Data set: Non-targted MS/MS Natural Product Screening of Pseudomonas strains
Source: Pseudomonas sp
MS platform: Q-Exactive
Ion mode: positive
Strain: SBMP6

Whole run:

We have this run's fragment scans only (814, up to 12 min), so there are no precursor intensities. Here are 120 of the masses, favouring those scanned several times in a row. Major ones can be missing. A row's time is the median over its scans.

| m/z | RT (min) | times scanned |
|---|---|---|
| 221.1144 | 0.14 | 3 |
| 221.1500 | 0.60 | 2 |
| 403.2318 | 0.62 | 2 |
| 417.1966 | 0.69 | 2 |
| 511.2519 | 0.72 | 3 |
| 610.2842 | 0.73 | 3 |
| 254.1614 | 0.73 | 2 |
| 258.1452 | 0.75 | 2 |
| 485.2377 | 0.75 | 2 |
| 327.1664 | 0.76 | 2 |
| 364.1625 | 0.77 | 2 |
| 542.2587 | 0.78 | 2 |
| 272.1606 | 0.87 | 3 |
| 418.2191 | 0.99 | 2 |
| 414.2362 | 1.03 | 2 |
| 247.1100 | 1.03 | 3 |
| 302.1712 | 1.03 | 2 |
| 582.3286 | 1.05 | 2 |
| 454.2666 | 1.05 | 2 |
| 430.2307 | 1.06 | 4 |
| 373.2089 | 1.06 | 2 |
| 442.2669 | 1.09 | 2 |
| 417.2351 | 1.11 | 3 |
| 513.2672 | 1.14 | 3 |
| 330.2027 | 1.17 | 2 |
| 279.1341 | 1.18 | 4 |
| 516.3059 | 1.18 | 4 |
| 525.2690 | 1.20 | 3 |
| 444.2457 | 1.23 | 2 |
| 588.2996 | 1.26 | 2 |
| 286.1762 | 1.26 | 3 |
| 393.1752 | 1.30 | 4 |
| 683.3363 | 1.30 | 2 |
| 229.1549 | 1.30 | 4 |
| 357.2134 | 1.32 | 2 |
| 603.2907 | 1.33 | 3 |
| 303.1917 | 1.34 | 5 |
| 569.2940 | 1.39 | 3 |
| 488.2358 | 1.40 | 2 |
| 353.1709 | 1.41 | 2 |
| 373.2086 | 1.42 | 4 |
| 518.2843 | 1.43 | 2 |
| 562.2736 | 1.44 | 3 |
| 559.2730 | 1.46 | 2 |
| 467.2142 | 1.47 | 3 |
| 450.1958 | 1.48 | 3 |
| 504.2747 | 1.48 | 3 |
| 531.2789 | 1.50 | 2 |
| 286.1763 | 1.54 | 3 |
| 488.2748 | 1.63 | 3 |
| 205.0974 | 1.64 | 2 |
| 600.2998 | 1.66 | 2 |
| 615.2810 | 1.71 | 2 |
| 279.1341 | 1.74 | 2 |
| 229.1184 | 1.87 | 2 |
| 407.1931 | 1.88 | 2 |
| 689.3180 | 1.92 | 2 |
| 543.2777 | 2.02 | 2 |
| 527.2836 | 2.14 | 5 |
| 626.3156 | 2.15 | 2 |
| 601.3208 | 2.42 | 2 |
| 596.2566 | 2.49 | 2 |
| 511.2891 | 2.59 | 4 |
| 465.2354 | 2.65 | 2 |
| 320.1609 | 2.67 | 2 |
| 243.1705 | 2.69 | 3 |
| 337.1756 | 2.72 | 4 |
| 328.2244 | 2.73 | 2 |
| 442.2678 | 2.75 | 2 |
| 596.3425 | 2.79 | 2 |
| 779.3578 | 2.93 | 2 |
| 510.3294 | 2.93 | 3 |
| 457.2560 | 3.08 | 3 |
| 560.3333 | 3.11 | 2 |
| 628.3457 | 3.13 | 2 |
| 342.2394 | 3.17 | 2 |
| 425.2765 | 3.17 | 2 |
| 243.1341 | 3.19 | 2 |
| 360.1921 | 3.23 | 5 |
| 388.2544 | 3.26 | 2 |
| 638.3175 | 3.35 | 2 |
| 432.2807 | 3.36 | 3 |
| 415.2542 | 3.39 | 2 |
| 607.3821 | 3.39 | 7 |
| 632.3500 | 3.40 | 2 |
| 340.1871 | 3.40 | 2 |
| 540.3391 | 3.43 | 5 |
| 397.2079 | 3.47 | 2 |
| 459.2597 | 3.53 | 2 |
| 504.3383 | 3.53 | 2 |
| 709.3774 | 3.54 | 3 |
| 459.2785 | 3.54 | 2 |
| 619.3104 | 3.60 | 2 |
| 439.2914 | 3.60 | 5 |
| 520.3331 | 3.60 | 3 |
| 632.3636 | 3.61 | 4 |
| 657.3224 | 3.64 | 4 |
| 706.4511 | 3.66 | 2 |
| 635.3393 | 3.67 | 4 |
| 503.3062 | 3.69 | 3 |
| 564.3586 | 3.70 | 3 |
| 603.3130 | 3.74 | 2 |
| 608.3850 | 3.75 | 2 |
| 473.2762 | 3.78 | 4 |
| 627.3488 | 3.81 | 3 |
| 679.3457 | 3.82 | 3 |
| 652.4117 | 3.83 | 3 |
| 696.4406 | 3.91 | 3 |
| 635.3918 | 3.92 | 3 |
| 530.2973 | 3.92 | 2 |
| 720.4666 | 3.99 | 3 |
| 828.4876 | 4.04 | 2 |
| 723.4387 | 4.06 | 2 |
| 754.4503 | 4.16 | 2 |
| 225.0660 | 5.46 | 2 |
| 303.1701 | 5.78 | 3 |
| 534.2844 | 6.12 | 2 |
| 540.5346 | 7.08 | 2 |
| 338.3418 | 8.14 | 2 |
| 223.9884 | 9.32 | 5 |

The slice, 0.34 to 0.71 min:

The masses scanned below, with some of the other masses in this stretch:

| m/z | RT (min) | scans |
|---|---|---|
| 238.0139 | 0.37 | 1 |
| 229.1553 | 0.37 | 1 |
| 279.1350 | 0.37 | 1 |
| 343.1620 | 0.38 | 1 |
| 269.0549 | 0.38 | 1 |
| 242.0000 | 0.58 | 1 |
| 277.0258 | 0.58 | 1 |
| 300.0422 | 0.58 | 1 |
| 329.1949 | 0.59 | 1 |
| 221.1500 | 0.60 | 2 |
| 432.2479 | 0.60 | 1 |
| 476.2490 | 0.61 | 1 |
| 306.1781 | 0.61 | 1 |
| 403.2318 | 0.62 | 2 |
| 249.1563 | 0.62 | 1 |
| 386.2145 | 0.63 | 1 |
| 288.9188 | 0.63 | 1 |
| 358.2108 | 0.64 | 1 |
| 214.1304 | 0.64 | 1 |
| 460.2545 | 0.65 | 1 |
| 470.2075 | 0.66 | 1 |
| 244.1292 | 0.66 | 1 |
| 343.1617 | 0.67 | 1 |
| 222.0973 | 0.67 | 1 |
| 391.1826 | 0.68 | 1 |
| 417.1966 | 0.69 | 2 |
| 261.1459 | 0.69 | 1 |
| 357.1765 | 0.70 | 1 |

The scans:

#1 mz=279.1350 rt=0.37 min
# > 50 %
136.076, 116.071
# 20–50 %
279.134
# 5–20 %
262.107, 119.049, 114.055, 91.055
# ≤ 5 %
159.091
Ion C14H19N2O4+, likely [M+H]+ of C14H18N2O4; structure open. Class: Carboxylic acids and derivatives.
Assigned peaks: 91.055 C7H7+; 114.055 C5H8NO2+; 116.071 C5H10NO2+; 119.049 C8H7O+; 136.076 C8H10NO+; 159.091 C10H11N2+; 262.107 C14H16NO4+; 279.134 C14H19N2O4+ precursor

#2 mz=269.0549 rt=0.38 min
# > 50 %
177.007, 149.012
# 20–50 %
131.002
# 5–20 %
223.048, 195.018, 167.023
Reads as metal adduct ion.

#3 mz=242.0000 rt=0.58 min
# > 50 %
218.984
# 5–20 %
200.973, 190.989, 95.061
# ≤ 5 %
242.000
Reads as inorganic or metal-containing ion.

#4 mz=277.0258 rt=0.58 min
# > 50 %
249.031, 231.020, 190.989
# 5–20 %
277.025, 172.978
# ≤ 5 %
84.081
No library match. Ranked ion formulas (unconfirmed): C9H11Cl2N4O2+ 0.08. Mass differences fit CO to 249.031, CH2O2 to 231.020.

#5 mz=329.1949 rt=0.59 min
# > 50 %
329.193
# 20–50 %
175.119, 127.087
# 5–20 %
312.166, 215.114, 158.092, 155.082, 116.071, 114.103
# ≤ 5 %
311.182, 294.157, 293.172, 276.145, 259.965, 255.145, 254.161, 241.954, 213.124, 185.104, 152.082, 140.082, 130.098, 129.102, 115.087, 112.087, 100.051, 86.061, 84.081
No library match. Ranked ion formulas (unconfirmed): C16H26N4NaO2+ 0.37. By mass alone: 158.092 C6H12N3O2+, 155.082 C7H11N2O2+, 152.082 C7H10N3O+, 140.082 C6H10N3O+, 130.098 C5H12N3O+, 129.102 C6H13N2O+, 127.087 C6H11N2O+, 116.071 C5H10NO2+, 115.087 C5H11N2O+, 114.103 C5H12N3+, 112.087 C5H10N3+, 86.061 C4H8NO+, 84.081 C5H10N+.

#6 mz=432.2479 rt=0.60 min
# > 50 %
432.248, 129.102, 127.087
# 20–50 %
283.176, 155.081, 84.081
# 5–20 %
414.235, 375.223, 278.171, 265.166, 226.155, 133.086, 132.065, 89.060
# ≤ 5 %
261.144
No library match. No confident formula. By mass alone: 155.081 C7H11N2O2+, 133.086 C6H13O3+, 129.102 C6H13N2O+, 127.087 C6H11N2O+, 89.060 C4H9O2+, 84.081 C5H10N+.

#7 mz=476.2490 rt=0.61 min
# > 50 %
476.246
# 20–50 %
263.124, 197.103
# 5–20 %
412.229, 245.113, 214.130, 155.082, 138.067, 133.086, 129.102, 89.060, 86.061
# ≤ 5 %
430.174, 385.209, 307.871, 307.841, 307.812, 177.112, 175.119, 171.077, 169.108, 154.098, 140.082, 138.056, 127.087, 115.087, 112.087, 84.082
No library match. No confident formula. By mass alone: 171.077 C7H11N2O3+, 155.082 C7H11N2O2+, 154.098 C7H12N3O+, 140.082 C6H10N3O+, 138.067 C6H8N3O+, 133.086 C6H13O3+, 129.102 C6H13N2O+, 127.087 C6H11N2O+, 115.087 C5H11N2O+, 112.087 C5H10N3+, 89.060 C4H9O2+, 86.061 C4H8NO+.

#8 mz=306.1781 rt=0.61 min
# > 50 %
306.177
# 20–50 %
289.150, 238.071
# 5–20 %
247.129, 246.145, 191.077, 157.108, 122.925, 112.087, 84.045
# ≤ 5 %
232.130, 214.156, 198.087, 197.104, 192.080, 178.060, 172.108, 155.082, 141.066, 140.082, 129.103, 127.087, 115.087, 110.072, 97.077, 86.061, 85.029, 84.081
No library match. No confident formula. By mass alone: 155.082 C7H11N2O2+, 141.066 C6H9N2O2+, 140.082 C6H10N3O+, 129.103 C6H13N2O+, 127.087 C6H11N2O+, 115.087 C5H11N2O+, 112.087 C5H10N3+, 110.072 C5H8N3+, 97.077 C5H9N2+, 86.061 C4H8NO+, 85.029 C4H5O2+, 84.045 C4H6NO+.

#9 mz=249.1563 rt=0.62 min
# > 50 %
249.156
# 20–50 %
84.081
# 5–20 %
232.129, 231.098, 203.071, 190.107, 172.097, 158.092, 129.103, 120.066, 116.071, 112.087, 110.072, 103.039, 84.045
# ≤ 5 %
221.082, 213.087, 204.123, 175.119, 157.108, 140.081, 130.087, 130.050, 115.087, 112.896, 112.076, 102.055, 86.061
Ion formula probably C9H21N4O4+. Class: Carboxylic acids and derivatives.
Assigned peaks: 84.045 C4H6NO+; 84.081 C5H10N+; 86.061 C4H8NO+; 102.055 C4H8NO2+; 103.039 C4H7O3+; 110.072 C5H8N3+; 112.087 C5H10N3+; 115.087 C5H11N2O+; 116.071 C5H10NO2+; 120.066 C4H10NO3+; 129.103 C6H13N2O+; 130.050 C5H8NO3+; 130.087 C6H12NO2+; 140.081 C6H10N3O+; 157.108 C6H13N4O+; 158.092 C6H12N3O2+; 172.097 C8H14NO3+; 175.119 C6H15N4O2+; 190.107 C8H16NO4+; 232.129 C9H18N3O4+; 249.156 C9H21N4O4+ precursor

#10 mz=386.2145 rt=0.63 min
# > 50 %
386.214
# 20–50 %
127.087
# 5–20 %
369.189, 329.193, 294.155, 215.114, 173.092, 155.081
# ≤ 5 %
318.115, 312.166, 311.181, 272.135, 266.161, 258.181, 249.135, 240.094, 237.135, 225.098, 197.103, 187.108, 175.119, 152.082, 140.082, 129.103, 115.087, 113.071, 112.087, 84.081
Ion C15H28N7O5+, likely [M+H]+ of C15H27N7O5; structure open. Class: Polypeptides.
Assigned peaks: 84.081 C5H10N+; 112.087 C5H10N3+; 113.071 C5H9N2O+; 115.087 C5H11N2O+; 127.087 C6H11N2O+; 129.103 C6H13N2O+; 140.082 C6H10N3O+; 152.082 C7H10N3O+; 155.081 C7H11N2O2+; 173.092 C7H13N2O3+; 175.119 C6H15N4O2+; 187.108 C8H15N2O3+; 197.103 C8H13N4O2+; 215.114 C8H15N4O3+; 225.098 C9H13N4O3+; 237.135 C11H17N4O2+; 249.135 C12H17N4O2+; 312.166 C13H22N5O4+; 329.193 C13H25N6O4+; 369.189 C15H25N6O5+; 386.214 C15H28N7O5+ precursor

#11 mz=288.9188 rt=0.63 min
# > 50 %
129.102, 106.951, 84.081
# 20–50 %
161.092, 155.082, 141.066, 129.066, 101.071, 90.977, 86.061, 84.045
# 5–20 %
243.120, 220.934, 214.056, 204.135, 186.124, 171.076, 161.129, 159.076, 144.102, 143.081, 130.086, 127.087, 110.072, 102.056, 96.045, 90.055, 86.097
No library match. No confident formula. By mass alone: 86.097 C5H12N+, 84.081 C5H10N+, 84.045 C4H6NO+.

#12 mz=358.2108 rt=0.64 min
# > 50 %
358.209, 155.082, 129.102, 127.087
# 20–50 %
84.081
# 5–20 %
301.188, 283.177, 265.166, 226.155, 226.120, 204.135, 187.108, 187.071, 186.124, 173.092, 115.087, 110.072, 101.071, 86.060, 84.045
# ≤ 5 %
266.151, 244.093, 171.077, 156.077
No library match. No confident formula. By mass alone: 155.082 C7H11N2O2+, 129.102 C6H13N2O+, 127.087 C6H11N2O+, 115.087 C5H11N2O+, 110.072 C5H8N3+, 101.071 C4H9N2O+, 86.060 C4H8NO+, 84.045 C4H6NO+.

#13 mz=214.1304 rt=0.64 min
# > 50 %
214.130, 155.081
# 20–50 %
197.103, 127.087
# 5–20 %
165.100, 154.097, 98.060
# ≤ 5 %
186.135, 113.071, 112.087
Ion formula C8H16N5O2+; adduct and structure open.
Assigned peaks: 98.060 C5H8NO+; 112.087 C5H10N3+; 113.071 C5H9N2O+; 127.087 C6H11N2O+; 154.097 C7H12N3O+; 155.081 C7H11N2O2+; 186.135 C7H16N5O+; 197.103 C8H13N4O2+; 214.130 C8H16N5O2+ precursor

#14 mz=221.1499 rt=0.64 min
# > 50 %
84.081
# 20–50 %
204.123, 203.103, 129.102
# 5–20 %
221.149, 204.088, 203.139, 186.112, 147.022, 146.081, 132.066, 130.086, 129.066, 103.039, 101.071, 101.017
Ion C9H21N2O4+, likely [M+H]+ of C9H20N2O4; structure open. Class: Carboxylic acids and derivatives.
Structure candidates for C9H20N2O4 [M+H]+, most likely first: 2,3-dihydroxypropyl (2S)-2,6-diaminohexanoate, NCCCCC(N)C(=O)OCC(O)CO, p=0.16; something else, p=0.84
Assigned peaks: 84.081 C5H10N+; 101.071 C4H9N2O+; 103.039 C4H7O3+; 129.102 C6H13N2O+; 130.086 C6H12NO2+; 132.066 C5H10NO3+; 146.081 C6H12NO3+; 186.112 C9H16NO3+; 203.139 C9H19N2O3+; 204.123 C9H18NO4+; 221.149 C9H21N2O4+ precursor

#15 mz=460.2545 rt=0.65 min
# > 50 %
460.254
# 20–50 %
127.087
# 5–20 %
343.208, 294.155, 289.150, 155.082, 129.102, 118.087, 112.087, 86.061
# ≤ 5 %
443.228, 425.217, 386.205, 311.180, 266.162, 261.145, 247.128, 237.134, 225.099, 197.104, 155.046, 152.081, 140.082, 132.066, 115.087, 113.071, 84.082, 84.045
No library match. No confident formula. Mass differences fit NH3 to 443.228, H2O + NH3 to 425.217. By mass alone: 155.082 C7H11N2O2+, 155.046 C6H7N2O3+, 140.082 C6H10N3O+, 132.066 C5H10NO3+, 129.102 C6H13N2O+, 127.087 C6H11N2O+, 118.087 C5H12NO2+, 115.087 C5H11N2O+, 113.071 C5H9N2O+, 112.087 C5H10N3+, 86.061 C4H8NO+.

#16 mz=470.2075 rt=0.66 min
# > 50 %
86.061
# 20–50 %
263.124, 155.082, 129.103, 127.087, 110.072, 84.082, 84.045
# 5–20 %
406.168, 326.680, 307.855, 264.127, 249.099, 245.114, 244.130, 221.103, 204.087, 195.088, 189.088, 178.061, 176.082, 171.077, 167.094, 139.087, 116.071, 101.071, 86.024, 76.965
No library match. No confident formula. By mass alone: 171.077 C7H11N2O3+, 155.082 C7H11N2O2+, 129.103 C6H13N2O+, 127.087 C6H11N2O+, 116.071 C5H10NO2+, 101.071 C4H9N2O+, 86.061 C4H8NO+.

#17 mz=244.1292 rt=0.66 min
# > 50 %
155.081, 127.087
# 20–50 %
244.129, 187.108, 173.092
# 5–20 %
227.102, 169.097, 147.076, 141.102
Ion formula C10H18N3O4+; adduct and structure open. Class: Polypeptides.
Assigned peaks: 127.087 C6H11N2O+; 141.102 C7H13N2O+; 147.076 C5H11N2O3+; 155.081 C7H11N2O2+; 169.097 C8H13N2O2+; 173.092 C7H13N2O3+; 187.108 C8H15N2O3+; 227.102 C10H15N2O4+; 244.129 C10H18N3O4+ precursor

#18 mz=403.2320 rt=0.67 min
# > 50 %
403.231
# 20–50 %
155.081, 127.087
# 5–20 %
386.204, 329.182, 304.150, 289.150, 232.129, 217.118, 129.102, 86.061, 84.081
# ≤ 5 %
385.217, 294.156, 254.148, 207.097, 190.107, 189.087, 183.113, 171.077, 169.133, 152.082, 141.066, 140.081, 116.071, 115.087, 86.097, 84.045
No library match. Ranked ion formulas (unconfirmed): C19H32N4NaO4+ 0.09. By mass alone: 171.077 C7H11N2O3+, 155.081 C7H11N2O2+, 152.082 C7H10N3O+, 129.102 C6H13N2O+, 127.087 C6H11N2O+, 116.071 C5H10NO2+, 115.087 C5H11N2O+, 86.097 C5H12N+, 86.061 C4H8NO+, 84.081 C5H10N+, 84.045 C4H6NO+.

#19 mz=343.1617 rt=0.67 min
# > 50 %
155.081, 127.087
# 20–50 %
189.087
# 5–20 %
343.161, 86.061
Ion C14H23N4O6+, likely [M+H]+ of C14H22N4O6; structure open.
Structure candidates for C14H22N4O6 [M+H]+, most likely first: NCC(=O)N1CCCC1C(=O)N1CC(O)CC1C(=O)NCC(=O)O (in silico), p=0.16; NCC(=O)N1CCCC1C(=O)N1CCC(O)C1C(=O)NCC(=O)O (in silico), p=0.04; something else, p=0.80
Assigned peaks: 86.061 C4H8NO+; 127.087 C6H11N2O+; 155.081 C7H11N2O2+; 189.087 C7H13N2O4+; 343.161 C14H23N4O6+ precursor

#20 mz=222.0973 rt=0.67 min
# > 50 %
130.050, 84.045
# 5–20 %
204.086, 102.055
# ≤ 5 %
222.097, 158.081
Ion C8H16NO6+, likely [M+H]+ of C8H15NO6; structure open. Class: Carboxylic acids and derivatives.
Structure candidates for C8H15NO6 [M+H]+, most likely first: 2-amino-5-(1,3-dihydroxypropan-2-yloxy)-5-oxopentanoic acid, NC(CCC(=O)OC(CO)CO)C(=O)O, p=0.28; CC(NC(CCC(=O)O)C(=O)O)C(O)O (in silico), p=0.03; 2-amino-5-(2,3-dihydroxypropoxy)-5-oxopentanoic acid, NC(CCC(=O)OCC(O)CO)C(=O)O (in silico), p=0.03; something else, p=0.66
Assigned peaks: 84.045 C4H6NO+; 102.055 C4H8NO2+; 130.050 C5H8NO3+; 158.081 C7H12NO3+; 204.086 C8H14NO5+; 222.097 C8H16NO6+ precursor

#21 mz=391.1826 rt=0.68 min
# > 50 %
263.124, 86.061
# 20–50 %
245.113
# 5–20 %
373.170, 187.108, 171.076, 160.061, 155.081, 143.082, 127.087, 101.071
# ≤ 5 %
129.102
Ion C15H27N4O8+, likely [M+H]+ of C15H26N4O8; structure open.
Assigned peaks: 86.061 C4H8NO+; 101.071 C4H9N2O+; 127.087 C6H11N2O+; 129.102 C6H13N2O+; 143.082 C6H11N2O2+; 155.081 C7H11N2O2+; 160.061 C6H10NO4+; 171.076 C7H11N2O3+; 187.108 C8H15N2O3+; 245.113 C10H17N2O5+; 263.124 C10H19N2O6+

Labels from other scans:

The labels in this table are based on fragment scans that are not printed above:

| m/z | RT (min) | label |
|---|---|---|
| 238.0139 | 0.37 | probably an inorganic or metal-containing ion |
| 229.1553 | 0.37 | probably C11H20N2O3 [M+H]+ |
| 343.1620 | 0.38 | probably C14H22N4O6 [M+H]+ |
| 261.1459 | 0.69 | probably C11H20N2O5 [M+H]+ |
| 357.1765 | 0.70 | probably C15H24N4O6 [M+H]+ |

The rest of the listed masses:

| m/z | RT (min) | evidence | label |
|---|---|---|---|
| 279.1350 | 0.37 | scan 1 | probably C14H18N2O4 [M+H]+ |
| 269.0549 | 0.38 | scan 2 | probably a metal adduct ion |
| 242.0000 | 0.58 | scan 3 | probably an inorganic or metal-containing ion |
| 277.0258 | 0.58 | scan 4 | not assigned |
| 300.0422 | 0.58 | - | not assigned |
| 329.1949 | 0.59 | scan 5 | not assigned |
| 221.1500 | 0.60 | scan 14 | probably C9H20N2O4 [M+H]+ |
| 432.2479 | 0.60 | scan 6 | not assigned |
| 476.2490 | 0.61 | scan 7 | not assigned |
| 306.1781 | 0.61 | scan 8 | not assigned |
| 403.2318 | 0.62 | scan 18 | not assigned |
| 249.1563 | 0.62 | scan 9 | tentatively C9H21N4O4+ |
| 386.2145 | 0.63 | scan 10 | probably C15H27N7O5 [M+H]+ |
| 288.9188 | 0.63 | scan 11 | not assigned |
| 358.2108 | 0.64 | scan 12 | not assigned |
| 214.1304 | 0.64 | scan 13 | C8H16N5O2+ |
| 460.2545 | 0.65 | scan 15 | not assigned |
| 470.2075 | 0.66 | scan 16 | not assigned |
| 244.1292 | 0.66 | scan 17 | C10H18N3O4+ |
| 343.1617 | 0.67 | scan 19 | probably C14H22N4O6 [M+H]+ |
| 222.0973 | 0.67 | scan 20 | probably C8H15NO6 [M+H]+ |
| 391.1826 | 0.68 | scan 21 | probably C15H26N4O8 [M+H]+ |
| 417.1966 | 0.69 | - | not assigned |